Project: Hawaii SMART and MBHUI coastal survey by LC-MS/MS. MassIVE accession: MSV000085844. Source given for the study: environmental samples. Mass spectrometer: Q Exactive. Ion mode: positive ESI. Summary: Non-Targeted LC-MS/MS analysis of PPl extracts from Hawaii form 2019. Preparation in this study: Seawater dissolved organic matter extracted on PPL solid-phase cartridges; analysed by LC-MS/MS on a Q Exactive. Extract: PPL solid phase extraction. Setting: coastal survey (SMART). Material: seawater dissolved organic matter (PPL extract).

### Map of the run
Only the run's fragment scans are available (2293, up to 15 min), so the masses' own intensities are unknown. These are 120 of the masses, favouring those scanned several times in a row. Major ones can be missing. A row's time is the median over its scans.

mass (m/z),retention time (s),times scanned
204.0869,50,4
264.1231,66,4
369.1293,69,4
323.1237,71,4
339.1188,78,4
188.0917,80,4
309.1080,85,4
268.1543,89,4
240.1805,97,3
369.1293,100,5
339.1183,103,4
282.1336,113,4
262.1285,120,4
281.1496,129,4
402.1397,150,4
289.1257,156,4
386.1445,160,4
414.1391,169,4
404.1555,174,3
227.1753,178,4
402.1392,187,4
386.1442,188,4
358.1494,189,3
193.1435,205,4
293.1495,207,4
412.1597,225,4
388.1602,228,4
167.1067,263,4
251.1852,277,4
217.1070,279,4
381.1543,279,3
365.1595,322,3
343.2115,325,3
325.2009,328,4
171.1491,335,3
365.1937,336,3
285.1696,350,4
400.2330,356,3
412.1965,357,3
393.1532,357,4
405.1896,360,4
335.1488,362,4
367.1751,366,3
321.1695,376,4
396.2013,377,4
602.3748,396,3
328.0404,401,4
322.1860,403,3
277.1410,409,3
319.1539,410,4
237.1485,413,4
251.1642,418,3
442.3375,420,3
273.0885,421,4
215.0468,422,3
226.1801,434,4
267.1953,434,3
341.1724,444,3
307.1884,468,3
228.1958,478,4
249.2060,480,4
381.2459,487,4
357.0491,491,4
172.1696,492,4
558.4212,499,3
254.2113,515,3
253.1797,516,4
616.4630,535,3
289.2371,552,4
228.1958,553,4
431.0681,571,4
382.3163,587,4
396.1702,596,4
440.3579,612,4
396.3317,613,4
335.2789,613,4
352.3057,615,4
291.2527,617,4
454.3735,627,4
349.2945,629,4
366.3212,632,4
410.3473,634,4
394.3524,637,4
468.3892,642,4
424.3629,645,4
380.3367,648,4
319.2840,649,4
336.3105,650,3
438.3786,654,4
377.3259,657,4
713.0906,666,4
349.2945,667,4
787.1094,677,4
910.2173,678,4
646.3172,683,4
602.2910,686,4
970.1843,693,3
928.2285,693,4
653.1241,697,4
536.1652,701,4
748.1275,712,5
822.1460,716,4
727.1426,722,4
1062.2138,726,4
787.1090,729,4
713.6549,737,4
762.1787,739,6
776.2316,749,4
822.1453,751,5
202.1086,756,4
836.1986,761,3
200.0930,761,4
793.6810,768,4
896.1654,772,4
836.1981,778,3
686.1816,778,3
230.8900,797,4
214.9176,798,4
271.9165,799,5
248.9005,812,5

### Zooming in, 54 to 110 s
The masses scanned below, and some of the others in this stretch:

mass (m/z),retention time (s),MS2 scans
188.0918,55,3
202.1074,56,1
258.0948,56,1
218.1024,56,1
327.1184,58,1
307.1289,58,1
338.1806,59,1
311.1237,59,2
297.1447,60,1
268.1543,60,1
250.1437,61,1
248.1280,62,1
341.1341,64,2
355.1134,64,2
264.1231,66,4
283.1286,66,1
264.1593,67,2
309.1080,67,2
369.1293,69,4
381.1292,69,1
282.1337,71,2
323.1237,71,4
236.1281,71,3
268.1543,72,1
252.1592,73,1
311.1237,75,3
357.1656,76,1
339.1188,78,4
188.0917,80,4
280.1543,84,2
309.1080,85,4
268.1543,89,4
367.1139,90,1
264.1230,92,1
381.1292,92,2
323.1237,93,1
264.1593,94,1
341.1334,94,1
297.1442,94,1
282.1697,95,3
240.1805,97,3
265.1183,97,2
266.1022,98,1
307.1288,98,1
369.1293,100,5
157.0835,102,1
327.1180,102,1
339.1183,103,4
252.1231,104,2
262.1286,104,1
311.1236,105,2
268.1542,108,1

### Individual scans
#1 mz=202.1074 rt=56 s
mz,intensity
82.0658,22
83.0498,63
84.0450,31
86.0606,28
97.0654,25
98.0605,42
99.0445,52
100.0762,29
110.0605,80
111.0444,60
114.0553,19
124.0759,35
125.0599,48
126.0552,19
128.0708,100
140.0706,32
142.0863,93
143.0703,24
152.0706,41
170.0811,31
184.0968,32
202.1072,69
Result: The ion is C9H16NO4+.
Assigned peaks:
- 82.0658 C5H8N+ loss of C4H8O4
- 83.0498 C5H7O+ loss of C4H9NO3
- 84.0450 C4H6NO+ loss of C5H10O3
- 86.0606 C4H8NO+ loss of C5H8O3
- 97.0654 C6H9O+ loss of C3H7NO3
- 98.0605 C5H8NO+ loss of C4H8O3
- 99.0445 C5H7O2+ loss of C4H9NO2
- 100.0762 C5H10NO+ loss of C4H6O3
- 110.0605 C6H8NO+ loss of C3H8O3
- 111.0444 C6H7O2+ loss of C3H9NO2
- 114.0553 C5H8NO2+ loss of C4H8O2
- 124.0759 C7H10NO+ loss of C2H6O3
- 125.0599 C7H9O2+ loss of C2H7NO2
- 126.0552 C6H8NO2+ loss of C3H8O2
- 128.0708 C6H10NO2+ loss of C3H6O2
- 140.0706 C7H10NO2+ loss of C2H6O2
- 142.0863 C7H12NO2+ loss of C2H4O2
- 143.0703 C7H11O3+ loss of C2H5NO
- 152.0706 C8H10NO2+
- 170.0811 C8H12NO3+ loss of CH4O
- 184.0968 C9H14NO3+ loss of H2O
- 202.1072 precursor

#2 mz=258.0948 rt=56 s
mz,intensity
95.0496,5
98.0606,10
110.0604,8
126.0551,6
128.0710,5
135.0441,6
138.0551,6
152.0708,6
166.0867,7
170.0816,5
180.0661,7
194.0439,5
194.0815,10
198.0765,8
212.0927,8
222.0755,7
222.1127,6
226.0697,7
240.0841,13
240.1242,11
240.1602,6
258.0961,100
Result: Best ion formula, uncertain: C9H17NNaO6+.
Possible structures for C9H17NO6 [M+Na]+ (probability):
- Methyl 2-acetamido-2-deoxy-glucopyranoside, COC1OC(CO)C(O)C(O)C1NC(C)=O 13%
- none of these 87%
Assigned peaks:
- 95.0496 C6H7O+
- 98.0606 C5H8NO+ loss of C4H9NaO5
- 110.0604 C6H8NO+
- 126.0551 C6H8NO2+
- 128.0710 C6H10NO2+ loss of C3H7NaO4
- 135.0441 C8H7O2+
- 138.0551 C7H8NO2+
- 152.0708 C8H10NO2+
- 166.0867 C9H12NO2+
- 170.0816 C8H12NO3+
- 180.0661 C9H10NO3+
- 198.0765 C9H12NO4+
- 226.0697 C8H13NNaO5+ loss of CH4O
- 240.0841 C9H15NNaO5+ loss of H2O
- 258.0961 precursor

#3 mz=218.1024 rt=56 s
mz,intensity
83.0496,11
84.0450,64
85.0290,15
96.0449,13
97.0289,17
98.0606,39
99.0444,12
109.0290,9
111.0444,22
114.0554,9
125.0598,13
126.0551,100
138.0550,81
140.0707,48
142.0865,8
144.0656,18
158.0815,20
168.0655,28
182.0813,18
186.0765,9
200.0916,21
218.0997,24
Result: The ion is C9H16NO5+.
Assigned peaks:
- 83.0496 C5H7O+ loss of C4H9NO4
- 84.0450 C4H6NO+ loss of C5H10O4
- 85.0290 C4H5O2+ loss of C5H11NO3
- 96.0449 C5H6NO+ loss of C4H10O4
- 97.0289 C5H5O2+ loss of C4H11NO3
- 98.0606 C5H8NO+ loss of C4H8O4
- 99.0444 C5H7O2+ loss of C4H9NO3
- 109.0290 C6H5O2+
- 111.0444 C6H7O2+ loss of C3H9NO3
- 114.0554 C5H8NO2+ loss of C4H8O3
- 125.0598 C7H9O2+ loss of C2H7NO3
- 126.0551 C6H8NO2+ loss of C3H8O3
- 138.0550 C7H8NO2+
- 140.0707 C7H10NO2+ loss of C2H6O3
- 142.0865 C7H12NO2+ loss of C2H4O3
- 144.0656 C6H10NO3+ loss of C3H6O2
- 158.0815 C7H12NO3+ loss of C2H4O2
- 168.0655 C8H10NO3+
- 182.0813 C9H12NO3+ loss of 2 H2O
- 186.0765 C8H12NO4+ loss of CH4O
- 200.0916 C9H14NO4+ loss of H2O

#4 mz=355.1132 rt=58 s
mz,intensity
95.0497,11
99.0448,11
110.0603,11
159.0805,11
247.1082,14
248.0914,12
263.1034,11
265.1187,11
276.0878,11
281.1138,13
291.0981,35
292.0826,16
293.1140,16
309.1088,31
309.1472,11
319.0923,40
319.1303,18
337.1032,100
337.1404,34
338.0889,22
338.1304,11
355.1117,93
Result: Ion C15H19N2O8+, likely [M+H]+ of C15H18N2O8; structure open.
Assigned peaks:
- 95.0497 C6H7O+
- 99.0448 C5H7O2+
- 110.0603 C6H8NO+
- 159.0805 C11H11O+ loss of C4H8N2O7
- 247.1082 C13H15N2O3+ loss of C2H4O5
- 263.1034 C13H15N2O4+ loss of C2H4O4
- 265.1187 C13H17N2O4+ loss of C2H2O4
- 276.0878 C14H14NO5+ loss of CH5NO3
- 281.1138 C13H17N2O5+ loss of C2H2O3
- 291.0981 C14H15N2O5+ loss of CH2O2 + H2O
- 292.0826 C14H14NO6+ loss of CH5NO2
- 293.1140 C14H17N2O5+ loss of CH2O3
- 309.1088 C14H17N2O6+ loss of CH2O2
- 319.0923 C15H15N2O6+ loss of 2 H2O
- 337.1032 C15H17N2O7+ loss of H2O
- 338.0889 C15H16NO8+ loss of NH3
- 355.1117 precursor

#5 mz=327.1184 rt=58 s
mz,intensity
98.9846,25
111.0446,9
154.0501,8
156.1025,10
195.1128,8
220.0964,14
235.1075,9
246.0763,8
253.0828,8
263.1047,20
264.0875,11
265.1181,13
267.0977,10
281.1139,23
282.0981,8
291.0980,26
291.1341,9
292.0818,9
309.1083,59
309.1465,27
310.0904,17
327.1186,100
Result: The ion is C14H19N2O7+.
Assigned peaks:
- 111.0446 C6H7O2+
- 154.0501 C7H8NO3+ loss of C7H11NO4
- 156.1025 C8H14NO2+ loss of C6H5NO5
- 195.1128 C10H15N2O2+ loss of C4H4O5
- 235.1075 C12H15N2O3+ loss of C2H4O4
- 246.0763 C13H12NO4+
- 253.0828 C11H13N2O5+ loss of C3H6O2
- 264.0875 C13H14NO5+ loss of CH5NO2
- 265.1181 C13H17N2O4+ loss of CH2O3
- 267.0977 C12H15N2O5+ loss of C2H4O2
- 281.1139 C13H17N2O5+ loss of CH2O2
- 282.0981 C13H16NO6+ loss of CH3NO
- 291.0980 C14H15N2O5+ loss of 2 H2O
- 292.0818 C14H14NO6+ loss of H2O + NH3
- 309.1083 C14H17N2O6+ loss of H2O
- 327.1186 precursor

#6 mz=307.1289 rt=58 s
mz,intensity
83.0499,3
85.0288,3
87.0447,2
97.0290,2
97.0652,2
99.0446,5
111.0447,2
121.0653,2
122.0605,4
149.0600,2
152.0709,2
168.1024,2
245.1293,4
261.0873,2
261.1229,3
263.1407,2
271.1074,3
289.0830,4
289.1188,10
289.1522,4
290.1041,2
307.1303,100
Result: The ion is C15H19N2O5+.
Assigned peaks:
- 83.0499 C5H7O+
- 85.0288 C4H5O2+
- 87.0447 C4H7O2+
- 97.0290 C5H5O2+
- 97.0652 C6H9O+
- 99.0446 C5H7O2+
- 111.0447 C6H7O2+ loss of C9H12N2O3
- 121.0653 C8H9O+ loss of C7H10N2O4
- 122.0605 C7H8NO+ loss of C8H11NO4
- 149.0600 C9H9O2+ loss of C6H10N2O3
- 152.0709 C8H10NO2+ loss of C7H9NO3
- 168.1024 C9H14NO2+ loss of C6H5NO3
- 245.1293 C14H17N2O2+ loss of CH2O3
- 261.0873 C13H13N2O4+ loss of C2H6O
- 263.1407 C14H19N2O3+ loss of CO2
- 289.1188 C15H17N2O4+ loss of H2O
- 290.1041 C15H16NO5+ loss of NH3
- 307.1303 precursor

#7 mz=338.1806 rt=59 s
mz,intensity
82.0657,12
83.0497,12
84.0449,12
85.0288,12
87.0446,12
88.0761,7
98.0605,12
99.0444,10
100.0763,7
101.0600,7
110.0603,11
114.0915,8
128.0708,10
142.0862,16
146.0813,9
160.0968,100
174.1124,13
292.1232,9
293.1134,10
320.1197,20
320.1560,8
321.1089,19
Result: Ion C14H28NO8+, likely [M+H]+ of C14H27NO8; structure open. Class: Organooxygen compounds.
Assigned peaks:
- 82.0657 C5H8N+
- 83.0497 C5H7O+
- 84.0449 C4H6NO+
- 85.0288 C4H5O2+
- 87.0446 C4H7O2+
- 88.0761 C4H10NO+
- 98.0605 C5H8NO+
- 99.0444 C5H7O2+
- 100.0763 C5H10NO+
- 101.0600 C5H9O2+
- 110.0603 C6H8NO+
- 114.0915 C6H12NO+
- 128.0708 C6H10NO2+
- 142.0862 C7H12NO2+ loss of C7H16O6
- 146.0813 C6H12NO3+ loss of C8H16O5
- 160.0968 C7H14NO3+ loss of C7H14O5
- 174.1124 C8H16NO3+ loss of C6H12O5

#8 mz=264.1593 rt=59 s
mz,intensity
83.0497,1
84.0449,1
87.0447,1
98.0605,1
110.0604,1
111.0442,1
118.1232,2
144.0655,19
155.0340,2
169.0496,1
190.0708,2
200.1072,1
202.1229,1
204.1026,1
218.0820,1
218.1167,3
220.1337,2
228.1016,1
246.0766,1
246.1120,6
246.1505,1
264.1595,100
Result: Best ion formula, uncertain: C15H22NO3+.
Assigned peaks:
- 83.0497 C5H7O+ loss of C10H15NO2
- 84.0449 C4H6NO+ loss of C11H16O2
- 87.0447 C4H7O2+ loss of C11H15NO
- 98.0605 C5H8NO+ loss of C10H14O2
- 110.0604 C6H8NO+ loss of C9H14O2
- 111.0442 C6H7O2+ loss of C9H15NO
- 118.1232 C6H16NO+ loss of C9H6O2
- 144.0655 C6H10NO3+ loss of C9H12
- 200.1072 C13H14NO+
- 202.1229 C13H16NO+ loss of C2H6O2
- 204.1026 C12H14NO2+ loss of C3H8O
- 220.1337 C13H18NO2+ loss of C2H4O
- 246.1505 C15H20NO2+ loss of H2O
- 264.1595 precursor

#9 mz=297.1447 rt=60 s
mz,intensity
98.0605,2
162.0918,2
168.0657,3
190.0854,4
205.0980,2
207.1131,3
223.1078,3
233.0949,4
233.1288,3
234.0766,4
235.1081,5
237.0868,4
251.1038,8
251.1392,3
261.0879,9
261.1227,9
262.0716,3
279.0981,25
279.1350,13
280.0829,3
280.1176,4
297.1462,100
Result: Mass differences fit H2O to 279.1350, CH2O2 to 251.1392, C2H6O to 251.1038, CH2O2 + H2O to 233.1288. Small ions: 168.0657 C8H10NO3+, 98.0605 C5H8NO+. No formula scored well. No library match.

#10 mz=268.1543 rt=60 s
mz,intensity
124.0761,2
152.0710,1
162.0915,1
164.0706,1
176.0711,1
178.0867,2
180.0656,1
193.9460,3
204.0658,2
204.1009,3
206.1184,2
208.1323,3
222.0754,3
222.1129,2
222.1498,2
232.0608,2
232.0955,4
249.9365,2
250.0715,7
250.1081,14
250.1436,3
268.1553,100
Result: The ion is C14H22NO4+. Another ion of the same compound would help confirm this.

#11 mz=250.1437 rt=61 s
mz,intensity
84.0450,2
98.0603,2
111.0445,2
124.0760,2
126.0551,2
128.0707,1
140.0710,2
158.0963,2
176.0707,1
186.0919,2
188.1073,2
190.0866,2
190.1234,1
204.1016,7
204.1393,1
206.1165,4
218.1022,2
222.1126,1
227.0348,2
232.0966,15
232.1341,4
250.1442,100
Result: The ion is C14H20NO3+.
Assigned peaks:
- 84.0450 C4H6NO+ loss of C10H14O2
- 98.0603 C5H8NO+ loss of C9H12O2
- 111.0445 C6H7O2+ loss of C8H13NO
- 124.0760 C7H10NO+ loss of C7H10O2
- 126.0551 C6H8NO2+ loss of C8H12O
- 128.0707 C6H10NO2+ loss of C8H10O
- 140.0710 C7H10NO2+ loss of C7H10O
- 158.0963 C11H12N+ loss of C3H8O3
- 176.0707 C10H10NO2+ loss of C4H10O
- 186.0919 C12H12NO+
- 188.1073 C12H14NO+ loss of C2H6O2
- 190.0866 C11H12NO2+ loss of C3H8O
- 190.1234 C12H16NO+ loss of C2H4O2
- 204.1016 C12H14NO2+ loss of C2H6O
- 204.1393 C13H18NO+ loss of CH2O2
- 222.1126 C12H16NO3+ loss of C2H4
- 232.1341 C14H18NO2+ loss of H2O
- 250.1442 precursor

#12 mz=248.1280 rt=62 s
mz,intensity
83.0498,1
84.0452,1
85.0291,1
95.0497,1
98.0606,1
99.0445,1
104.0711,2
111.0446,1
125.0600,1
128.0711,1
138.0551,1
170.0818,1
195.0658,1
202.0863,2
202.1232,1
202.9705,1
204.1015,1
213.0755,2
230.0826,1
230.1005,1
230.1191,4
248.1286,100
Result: The ion is C14H18NO3+.
Assigned peaks:
- 83.0498 C5H7O+ loss of C9H11NO2
- 84.0452 C4H6NO+ loss of C10H12O2
- 85.0291 C4H5O2+ loss of C10H13NO
- 95.0497 C6H7O+ loss of C8H11NO2
- 98.0606 C5H8NO+ loss of C9H10O2
- 99.0445 C5H7O2+ loss of C9H11NO
- 104.0711 C4H10NO2+ loss of C10H8O
- 111.0446 C6H7O2+ loss of C8H11NO
- 125.0600 C7H9O2+ loss of C7H9NO
- 128.0711 C6H10NO2+ loss of C8H8O
- 138.0551 C7H8NO2+ loss of C7H10O
- 170.0818 C8H12NO3+ loss of C6H6
- 202.0863 C12H12NO2+ loss of C2H6O
- 202.1232 C13H16NO+ loss of CH2O2
- 230.1191 C14H16NO2+ loss of H2O
- 248.1286 precursor

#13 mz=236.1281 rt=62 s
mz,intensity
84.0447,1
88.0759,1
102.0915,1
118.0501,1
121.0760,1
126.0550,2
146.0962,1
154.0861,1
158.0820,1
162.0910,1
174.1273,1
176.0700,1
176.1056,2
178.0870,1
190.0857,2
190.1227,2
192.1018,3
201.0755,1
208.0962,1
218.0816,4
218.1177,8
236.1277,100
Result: The ion is C13H18NO3+.
Assigned peaks:
- 84.0447 C4H6NO+ loss of C9H12O2
- 88.0759 C4H10NO+ loss of C9H8O2
- 102.0915 C5H12NO+ loss of C8H6O2
- 118.0501 C4H8NO3+ loss of C9H10
- 126.0550 C6H8NO2+ loss of C7H10O
- 146.0962 C10H12N+ loss of C3H6O3
- 154.0861 C8H12NO2+ loss of C5H6O
- 158.0820 C7H12NO3+ loss of C6H6
- 162.0910 C10H12NO+ loss of C3H6O2
- 174.1273 C12H16N+ loss of CH2O3
- 178.0870 C10H12NO2+ loss of C3H6O
- 190.1227 C12H16NO+ loss of CH2O2
- 192.1018 C11H14NO2+ loss of C2H4O
- 218.1177 C13H16NO2+ loss of H2O
- 236.1277 precursor

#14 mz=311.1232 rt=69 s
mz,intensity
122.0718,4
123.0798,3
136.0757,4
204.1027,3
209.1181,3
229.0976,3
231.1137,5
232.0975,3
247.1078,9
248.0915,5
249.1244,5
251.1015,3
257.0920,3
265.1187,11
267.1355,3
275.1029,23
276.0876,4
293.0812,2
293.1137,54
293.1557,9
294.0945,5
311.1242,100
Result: Ion C14H19N2O6+, likely [M+H]+ of C14H18N2O6; structure open.
Possible structures for C14H18N2O6 [M+H]+ (probability):
- O=C(O)CCCNC1=CC(=O)C(NCCCC(=O)O)=CC1=O 14%
- O=C(O)CCCCNC=CC1=CC(C(=O)O)=NC(C(=O)O)C1 (in silico) 6%
- none of these 80%
Assigned peaks:
- 123.0798 C8H11O+ loss of C6H8N2O5
- 136.0757 C8H10NO+ loss of C6H9NO5
- 204.1027 C12H14NO2+ loss of C2H5NO4
- 209.1181 C12H17O3+ loss of C2H2N2O3
- 229.0976 C13H13N2O2+
- 231.1137 C13H15N2O2+ loss of CH4O4
- 232.0975 C13H14NO3+ loss of CH5NO3
- 247.1078 C13H15N2O3+ loss of CH2O2 + H2O
- 248.0915 C13H14NO4+ loss of CH5NO2
- 249.1244 C13H17N2O3+ loss of CH2O3
- 257.0920 C14H13N2O3+ loss of 3 H2O
- 265.1187 C13H17N2O4+ loss of CH2O2
- 267.1355 C13H19N2O4+ loss of CO2
- 275.1029 C14H15N2O4+ loss of 2 H2O
- 276.0876 C14H14NO5+ loss of H2O + NH3
- 293.1137 C14H17N2O5+ loss of H2O
- 311.1242 precursor

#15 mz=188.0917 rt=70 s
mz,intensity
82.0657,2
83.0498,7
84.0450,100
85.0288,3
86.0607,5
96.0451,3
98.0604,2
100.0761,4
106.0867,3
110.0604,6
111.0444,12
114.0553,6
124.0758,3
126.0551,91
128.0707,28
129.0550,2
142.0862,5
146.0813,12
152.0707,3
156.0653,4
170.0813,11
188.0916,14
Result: The ion is C8H14NO4+.
Assigned peaks:
- 83.0498 C5H7O+ loss of C3H7NO3
- 84.0450 C4H6NO+ loss of C4H8O3
- 86.0607 C4H8NO+ loss of C4H6O3
- 110.0604 C6H8NO+ loss of C2H6O3
- 111.0444 C6H7O2+ loss of C2H7NO2
- 114.0553 C5H8NO2+ loss of C3H6O2
- 126.0551 C6H8NO2+ loss of C2H6O2
- 128.0707 C6H10NO2+ loss of C2H4O2
- 142.0862 C7H12NO2+ loss of CH2O2
- 146.0813 C6H12NO3+ loss of C2H2O
- 156.0653 C7H10NO3+ loss of CH4O
- 170.0813 C8H12NO3+ loss of H2O
- 188.0916 precursor

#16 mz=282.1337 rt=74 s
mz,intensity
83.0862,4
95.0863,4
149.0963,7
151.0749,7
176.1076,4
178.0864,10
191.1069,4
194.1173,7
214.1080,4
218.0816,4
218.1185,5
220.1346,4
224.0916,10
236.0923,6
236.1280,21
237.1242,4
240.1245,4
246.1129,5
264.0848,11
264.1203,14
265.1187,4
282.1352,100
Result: Ion C14H20NO5+, likely [M+H]+ of C14H19NO5; structure open.
Assigned peaks:
- 83.0862 C6H11+ loss of C8H9NO5
- 95.0863 C7H11+ loss of C7H9NO5
- 149.0963 C10H13O+ loss of C4H7NO4
- 151.0749 C9H11O2+ loss of C5H9NO3
- 176.1076 C11H14NO+ loss of C3H6O4
- 178.0864 C10H12NO2+ loss of C4H8O3
- 191.1069 C12H15O2+ loss of C2H5NO3
- 194.1173 C11H16NO2+ loss of C3H4O3
- 214.1080 C10H16NO4+ loss of C4H4O
- 218.0816 C12H12NO3+
- 218.1185 C13H16NO2+ loss of CH2O2 + H2O
- 220.1346 C13H18NO2+ loss of CH2O3
- 224.0916 C11H14NO4+ loss of C3H6O
- 236.0923 C12H14NO4+ loss of C2H6O
- 236.1280 C13H18NO3+ loss of CH2O2
- 240.1245 C12H18NO4+ loss of C2H2O
- 246.1129 C14H16NO3+ loss of 2 H2O
- 282.1352 precursor

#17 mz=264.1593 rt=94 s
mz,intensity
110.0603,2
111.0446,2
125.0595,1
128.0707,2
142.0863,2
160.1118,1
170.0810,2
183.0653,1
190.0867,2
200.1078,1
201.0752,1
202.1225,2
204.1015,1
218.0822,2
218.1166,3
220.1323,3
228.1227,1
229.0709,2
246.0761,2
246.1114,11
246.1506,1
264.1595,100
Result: The ion is C15H22NO3+.

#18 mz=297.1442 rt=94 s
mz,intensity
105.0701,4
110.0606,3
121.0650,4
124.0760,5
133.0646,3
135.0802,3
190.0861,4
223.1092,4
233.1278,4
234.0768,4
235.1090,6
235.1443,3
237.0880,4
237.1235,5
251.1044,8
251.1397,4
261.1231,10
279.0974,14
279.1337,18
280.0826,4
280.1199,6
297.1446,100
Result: Best ion formula, uncertain: C14H21N2O5+.
Assigned peaks:
- 105.0701 C8H9+ loss of C6H12N2O5
- 110.0606 C6H8NO+ loss of C8H13NO4
- 121.0650 C8H9O+ loss of C6H12N2O4
- 124.0760 C7H10NO+ loss of C7H11NO4
- 133.0646 C9H9O+ loss of C5H12N2O4
- 135.0802 C9H11O+ loss of C5H10N2O4
- 190.0861 C11H12NO2+ loss of C3H9NO3
- 223.1092 C11H15N2O3+ loss of C3H6O2
- 234.0768 C12H12NO4+
- 235.1090 C12H15N2O3+ loss of C2H6O2
- 235.1443 C13H19N2O2+ loss of CH2O3
- 237.0880 C11H13N2O4+ loss of C3H8O
- 237.1235 C12H17N2O3+ loss of C2H4O2
- 251.1397 C13H19N2O3+ loss of CH2O2
- 297.1446 precursor

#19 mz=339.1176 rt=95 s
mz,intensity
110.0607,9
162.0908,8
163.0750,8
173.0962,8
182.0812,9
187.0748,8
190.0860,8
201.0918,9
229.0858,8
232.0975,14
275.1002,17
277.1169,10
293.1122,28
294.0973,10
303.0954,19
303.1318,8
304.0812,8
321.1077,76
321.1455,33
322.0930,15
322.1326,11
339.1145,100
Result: Mass differences fit NH3 to 322.0930, H2O to 321.1077, CH3NO to 294.0973, CH2O2 to 293.1122. Small ions: 110.0607 C6H8NO+. No formula scored well. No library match.

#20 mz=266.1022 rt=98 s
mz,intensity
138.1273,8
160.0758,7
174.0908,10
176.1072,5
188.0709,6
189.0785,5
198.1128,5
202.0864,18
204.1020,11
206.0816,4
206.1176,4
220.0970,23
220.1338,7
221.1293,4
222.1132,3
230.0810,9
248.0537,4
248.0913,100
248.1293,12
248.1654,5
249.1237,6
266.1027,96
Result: Ion C13H16NO5+, likely [M+H]+ of C13H15NO5; structure open.

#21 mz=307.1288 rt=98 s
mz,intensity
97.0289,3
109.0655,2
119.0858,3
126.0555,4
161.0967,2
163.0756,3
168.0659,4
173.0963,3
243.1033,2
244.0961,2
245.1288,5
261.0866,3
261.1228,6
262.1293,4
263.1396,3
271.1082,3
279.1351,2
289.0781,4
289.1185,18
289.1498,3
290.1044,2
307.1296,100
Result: The ion is C15H19N2O5+.
Assigned peaks:
- 97.0289 C5H5O2+
- 109.0655 C7H9O+ loss of C8H10N2O4
- 119.0858 C9H11+ loss of C6H8N2O5
- 126.0555 C6H8NO2+ loss of C9H11NO3
- 161.0967 C11H13O+ loss of C4H6N2O4
- 163.0756 C10H11O2+ loss of C5H8N2O3
- 168.0659 C8H10NO3+ loss of C7H9NO2
- 173.0963 C12H13O+ loss of C3H6N2O4
- 245.1288 C14H17N2O2+ loss of CH2O3
- 263.1396 C14H19N2O3+ loss of CO2
- 271.1082 C15H15N2O3+ loss of 2 H2O
- 279.1351 C14H19N2O4+ loss of CO
- 289.1185 C15H17N2O4+ loss of H2O
- 307.1296 precursor

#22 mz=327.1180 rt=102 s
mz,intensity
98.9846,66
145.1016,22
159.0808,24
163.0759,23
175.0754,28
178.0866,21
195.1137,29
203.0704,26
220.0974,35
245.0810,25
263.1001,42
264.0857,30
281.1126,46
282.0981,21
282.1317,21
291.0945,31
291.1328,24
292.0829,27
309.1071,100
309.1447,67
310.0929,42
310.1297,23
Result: Mass differences fit NH3 to 310.0929, H2O + NH3 to 292.0829, CH3NO to 282.0981, CH2O2 to 281.1126. Small ions: 145.1016 C11H13+. No formula scored well. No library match.

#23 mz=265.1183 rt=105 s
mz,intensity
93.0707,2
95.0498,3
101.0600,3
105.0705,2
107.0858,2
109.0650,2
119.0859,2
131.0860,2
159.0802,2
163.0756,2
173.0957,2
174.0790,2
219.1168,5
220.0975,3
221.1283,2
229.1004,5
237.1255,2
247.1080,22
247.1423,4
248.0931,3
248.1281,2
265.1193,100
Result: The ion is C13H17N2O4+.
Assigned peaks:
- 93.0707 C7H9+ loss of C6H8N2O4
- 95.0498 C6H7O+ loss of C7H10N2O3
- 101.0600 C5H9O2+ loss of C8H8N2O2
- 105.0705 C8H9+ loss of C5H8N2O4
- 107.0858 C8H11+ loss of C5H6N2O4
- 109.0650 C7H9O+ loss of C6H8N2O3
- 119.0859 C9H11+ loss of C4H6N2O4
- 131.0860 C10H11+ loss of C3H6N2O4
- 159.0802 C11H11O+ loss of C2H6N2O3
- 163.0756 C10H11O2+ loss of C3H6N2O2
- 173.0957 C12H13O+ loss of CH4N2O3
- 220.0975 C12H14NO3+ loss of CH3NO
- 221.1283 C12H17N2O2+ loss of CO2
- 247.1080 C13H15N2O3+ loss of H2O
- 248.0931 C13H14NO4+ loss of NH3
- 265.1193 precursor

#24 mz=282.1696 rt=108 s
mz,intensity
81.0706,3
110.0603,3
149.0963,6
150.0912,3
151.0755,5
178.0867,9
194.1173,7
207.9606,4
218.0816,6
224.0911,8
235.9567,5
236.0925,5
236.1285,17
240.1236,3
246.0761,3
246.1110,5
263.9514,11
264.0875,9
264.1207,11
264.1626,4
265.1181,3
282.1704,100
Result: Ion C15H24NO4+, likely [M+H]+ of C15H23NO4; structure open.
Assigned peaks:
- 81.0706 C6H9+
- 110.0603 C6H8NO+ loss of C9H16O3
- 149.0963 C10H13O+ loss of C5H11NO3
- 150.0912 C9H12NO+ loss of C6H12O3
- 151.0755 C9H11O2+ loss of C6H13NO2
- 178.0867 C10H12NO2+ loss of C5H12O2
- 194.1173 C11H16NO2+ loss of C4H8O2
- 236.1285 C13H18NO3+ loss of C2H6O
- 240.1236 C12H18NO4+ loss of C3H6
- 282.1704 precursor

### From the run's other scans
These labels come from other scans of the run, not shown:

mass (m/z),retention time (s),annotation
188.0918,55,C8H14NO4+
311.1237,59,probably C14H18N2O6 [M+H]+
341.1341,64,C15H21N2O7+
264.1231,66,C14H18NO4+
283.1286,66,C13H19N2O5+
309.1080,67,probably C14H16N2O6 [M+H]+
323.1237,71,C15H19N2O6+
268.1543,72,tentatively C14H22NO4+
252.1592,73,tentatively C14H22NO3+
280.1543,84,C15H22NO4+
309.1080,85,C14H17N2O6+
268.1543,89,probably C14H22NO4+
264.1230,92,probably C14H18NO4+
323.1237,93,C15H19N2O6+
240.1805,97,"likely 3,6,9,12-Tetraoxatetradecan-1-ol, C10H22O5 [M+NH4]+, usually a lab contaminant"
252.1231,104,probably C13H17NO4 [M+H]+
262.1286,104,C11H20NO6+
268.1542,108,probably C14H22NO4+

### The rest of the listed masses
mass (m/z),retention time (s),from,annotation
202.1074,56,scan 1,C9H16NO4+
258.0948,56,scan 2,tentatively C9H17NNaO6+
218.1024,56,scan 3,C9H16NO5+
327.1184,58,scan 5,C14H19N2O7+
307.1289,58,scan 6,C15H19N2O5+
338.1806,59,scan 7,probably C14H27NO8 [M+H]+
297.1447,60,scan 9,unknown
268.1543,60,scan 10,probably C14H22NO4+
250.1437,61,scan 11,C14H20NO3+
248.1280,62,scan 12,C14H18NO3+
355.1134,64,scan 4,probably C15H18N2O8 [M+H]+
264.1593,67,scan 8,tentatively C15H22NO3+
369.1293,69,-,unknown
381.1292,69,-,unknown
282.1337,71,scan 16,probably C14H19NO5 [M+H]+
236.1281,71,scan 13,C13H18NO3+
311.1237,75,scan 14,probably C14H18N2O6 [M+H]+
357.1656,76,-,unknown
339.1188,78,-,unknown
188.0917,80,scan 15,C8H14NO4+
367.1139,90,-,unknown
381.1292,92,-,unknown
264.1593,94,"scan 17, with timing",probably [M+H-H2O]+ of the molecule that gives 282.1697 (C15H23NO4)
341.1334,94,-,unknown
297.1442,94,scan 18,tentatively C14H21N2O5+
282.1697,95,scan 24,probably C15H23NO4 [M+H]+
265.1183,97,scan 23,C13H17N2O4+
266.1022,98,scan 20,probably C13H15NO5 [M+H]+
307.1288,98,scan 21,C15H19N2O5+
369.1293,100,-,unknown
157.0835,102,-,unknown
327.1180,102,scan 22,unknown
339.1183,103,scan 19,unknown
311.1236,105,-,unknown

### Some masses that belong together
- At 95 s, 2 masses probably come from one molecule, C15H23NO4: 282.1697 [M+H]+ and 264.1593 [M+H-H2O]+.